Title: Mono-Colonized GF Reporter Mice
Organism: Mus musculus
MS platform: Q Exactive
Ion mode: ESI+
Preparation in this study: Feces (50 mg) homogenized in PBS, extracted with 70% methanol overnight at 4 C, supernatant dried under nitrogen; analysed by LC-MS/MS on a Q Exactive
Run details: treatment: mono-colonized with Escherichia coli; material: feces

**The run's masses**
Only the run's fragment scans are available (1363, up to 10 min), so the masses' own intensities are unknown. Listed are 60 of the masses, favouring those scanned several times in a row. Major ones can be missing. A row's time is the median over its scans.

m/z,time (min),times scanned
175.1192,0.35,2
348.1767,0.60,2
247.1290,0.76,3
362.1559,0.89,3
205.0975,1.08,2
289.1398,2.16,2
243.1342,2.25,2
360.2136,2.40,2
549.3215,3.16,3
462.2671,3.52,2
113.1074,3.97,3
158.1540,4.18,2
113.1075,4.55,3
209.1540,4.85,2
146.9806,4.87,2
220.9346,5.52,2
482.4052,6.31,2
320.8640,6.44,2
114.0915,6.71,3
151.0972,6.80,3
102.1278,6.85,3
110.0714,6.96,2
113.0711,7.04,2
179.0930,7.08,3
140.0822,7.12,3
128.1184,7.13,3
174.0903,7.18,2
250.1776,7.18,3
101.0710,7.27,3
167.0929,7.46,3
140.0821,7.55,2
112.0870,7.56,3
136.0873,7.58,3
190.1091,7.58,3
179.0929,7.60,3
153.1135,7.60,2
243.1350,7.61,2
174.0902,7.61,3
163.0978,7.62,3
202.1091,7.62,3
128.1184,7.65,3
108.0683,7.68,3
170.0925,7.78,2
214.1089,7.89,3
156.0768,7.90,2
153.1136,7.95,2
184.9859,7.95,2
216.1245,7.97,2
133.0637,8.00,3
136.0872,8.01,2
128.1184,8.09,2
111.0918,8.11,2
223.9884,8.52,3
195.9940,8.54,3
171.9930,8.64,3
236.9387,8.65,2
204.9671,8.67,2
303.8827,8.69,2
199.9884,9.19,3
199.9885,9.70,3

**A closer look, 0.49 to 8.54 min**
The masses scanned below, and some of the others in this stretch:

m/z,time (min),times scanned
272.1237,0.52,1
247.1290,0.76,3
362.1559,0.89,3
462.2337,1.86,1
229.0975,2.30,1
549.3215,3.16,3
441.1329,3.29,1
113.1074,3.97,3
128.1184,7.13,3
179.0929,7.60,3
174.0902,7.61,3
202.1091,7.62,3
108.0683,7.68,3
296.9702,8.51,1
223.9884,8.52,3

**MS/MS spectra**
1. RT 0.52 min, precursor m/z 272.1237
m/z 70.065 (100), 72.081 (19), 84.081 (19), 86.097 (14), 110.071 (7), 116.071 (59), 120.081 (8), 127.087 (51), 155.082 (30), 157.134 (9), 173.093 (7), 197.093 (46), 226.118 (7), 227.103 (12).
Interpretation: Ion C11H18N3O5+, likely [M+H]+ of C11H17N3O5; structure open.
Candidates for C11H17N3O5 [M+H]+, with the chance of each: CC(C)C1N=C(O)C(CC(=O)NCC(=O)O)N=C1O (in silico) 17% | something else 83%
Peak assignments: 70.065 C4H8N+ | 72.081 C4H10N+ | 84.081 C5H10N+ | 86.097 C5H12N+ | 110.071 C5H8N3+ | 116.071 C5H10NO2+ | 120.081 C8H10N+ | 127.087 C6H11N2O+ | 155.082 C7H11N2O2+ | 157.134 C8H17N2O+ | 173.093 C7H13N2O3+ (C4H5NO2 lost) | 197.093 C9H13N2O3+ (C2H5NO2 lost) | 226.118 C10H16N3O3+ (CH2O2 lost) | 227.103 C10H15N2O4+ (CH3NO lost)

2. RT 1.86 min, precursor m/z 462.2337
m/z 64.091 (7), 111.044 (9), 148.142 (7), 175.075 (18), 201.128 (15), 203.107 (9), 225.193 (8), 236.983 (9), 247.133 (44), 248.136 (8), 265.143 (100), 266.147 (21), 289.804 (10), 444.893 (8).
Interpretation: Ion C21H36NO10+, likely [M+NH4]+ of C21H32O10; structure open. A better scan would help confirm this.
Candidates for C21H32O10 [M+NH4]+, with the chance of each: dihydrophaseic acid 4-O-glucoside, CC(C=CC1(O)C2(C)COC1(C)CC(OC1OC(CO)C(O)C(O)C1O)C2)=CC(=O)O 19% | CC1C2(OC3OC(CO)C(O)C(O)C3O)CC34CC(=O)OC3(CC(O)C4C)C1(C)CO2 10% | something else 71%
Peak assignments: 111.044 C6H7O2+ | 175.075 C11H11O2+ | 201.128 C14H17O+ | 203.107 C13H15O2+ | 247.133 C15H19O3+ | 265.143 C15H21O4+

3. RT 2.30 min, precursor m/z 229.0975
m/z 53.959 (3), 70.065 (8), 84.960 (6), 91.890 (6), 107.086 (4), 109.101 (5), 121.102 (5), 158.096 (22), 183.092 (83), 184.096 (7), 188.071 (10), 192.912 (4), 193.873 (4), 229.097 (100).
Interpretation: Composition C13H13N2O2+; not identified further.
Candidates for C13H12N2O2 [M+H]+, with the chance of each: CC1=NC(C(=O)O)Cc2c1[nH]c1ccccc21 16% | 1,4,10,10a-tetrahydrophenazine-1-carboxylic acid, O=C(O)C1C=CCC2=Nc3ccccc3NC21 4% | something else 80%
Peak assignments: 70.065 C4H8N+ | 158.096 C11H12N+ (C2HNO2 lost) | 183.092 C12H11N2+ (CH2O2 lost) | 188.071 C11H10NO2+ (C2H3N lost) | 229.097 C13H13N2O2+ (precursor)

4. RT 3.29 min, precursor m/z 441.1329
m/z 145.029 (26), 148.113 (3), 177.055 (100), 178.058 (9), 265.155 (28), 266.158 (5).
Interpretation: Formula candidates: C19H25N2O8S+ 0.74. Top candidate: [M+H]+ of C19H24N2O8S. Assuming C19H25N2O8S+: peaks explained: 265.155 C14H21N2O3+, 177.055 C10H9O3+, 145.029 C9H5O2+. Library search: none.

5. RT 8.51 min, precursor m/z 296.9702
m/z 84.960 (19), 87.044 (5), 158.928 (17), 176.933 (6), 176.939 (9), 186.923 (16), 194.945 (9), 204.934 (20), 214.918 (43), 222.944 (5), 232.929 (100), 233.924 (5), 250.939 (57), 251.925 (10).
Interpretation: Likely inorganic or metal-containing ion.

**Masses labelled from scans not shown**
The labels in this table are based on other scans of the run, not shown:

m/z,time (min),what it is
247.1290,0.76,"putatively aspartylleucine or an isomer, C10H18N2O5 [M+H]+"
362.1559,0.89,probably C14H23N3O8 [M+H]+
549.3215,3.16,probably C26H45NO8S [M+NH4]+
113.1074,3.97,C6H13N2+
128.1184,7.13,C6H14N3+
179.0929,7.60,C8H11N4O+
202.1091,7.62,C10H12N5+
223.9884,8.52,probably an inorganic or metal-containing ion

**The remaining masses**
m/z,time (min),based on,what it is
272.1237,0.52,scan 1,probably C11H17N3O5 [M+H]+
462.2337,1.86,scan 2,probably C21H32O10 [M+NH4]+
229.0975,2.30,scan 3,C13H13N2O2+
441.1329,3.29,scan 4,unlabelled
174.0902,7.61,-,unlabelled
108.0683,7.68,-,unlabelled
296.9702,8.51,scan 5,probably an inorganic or metal-containing ion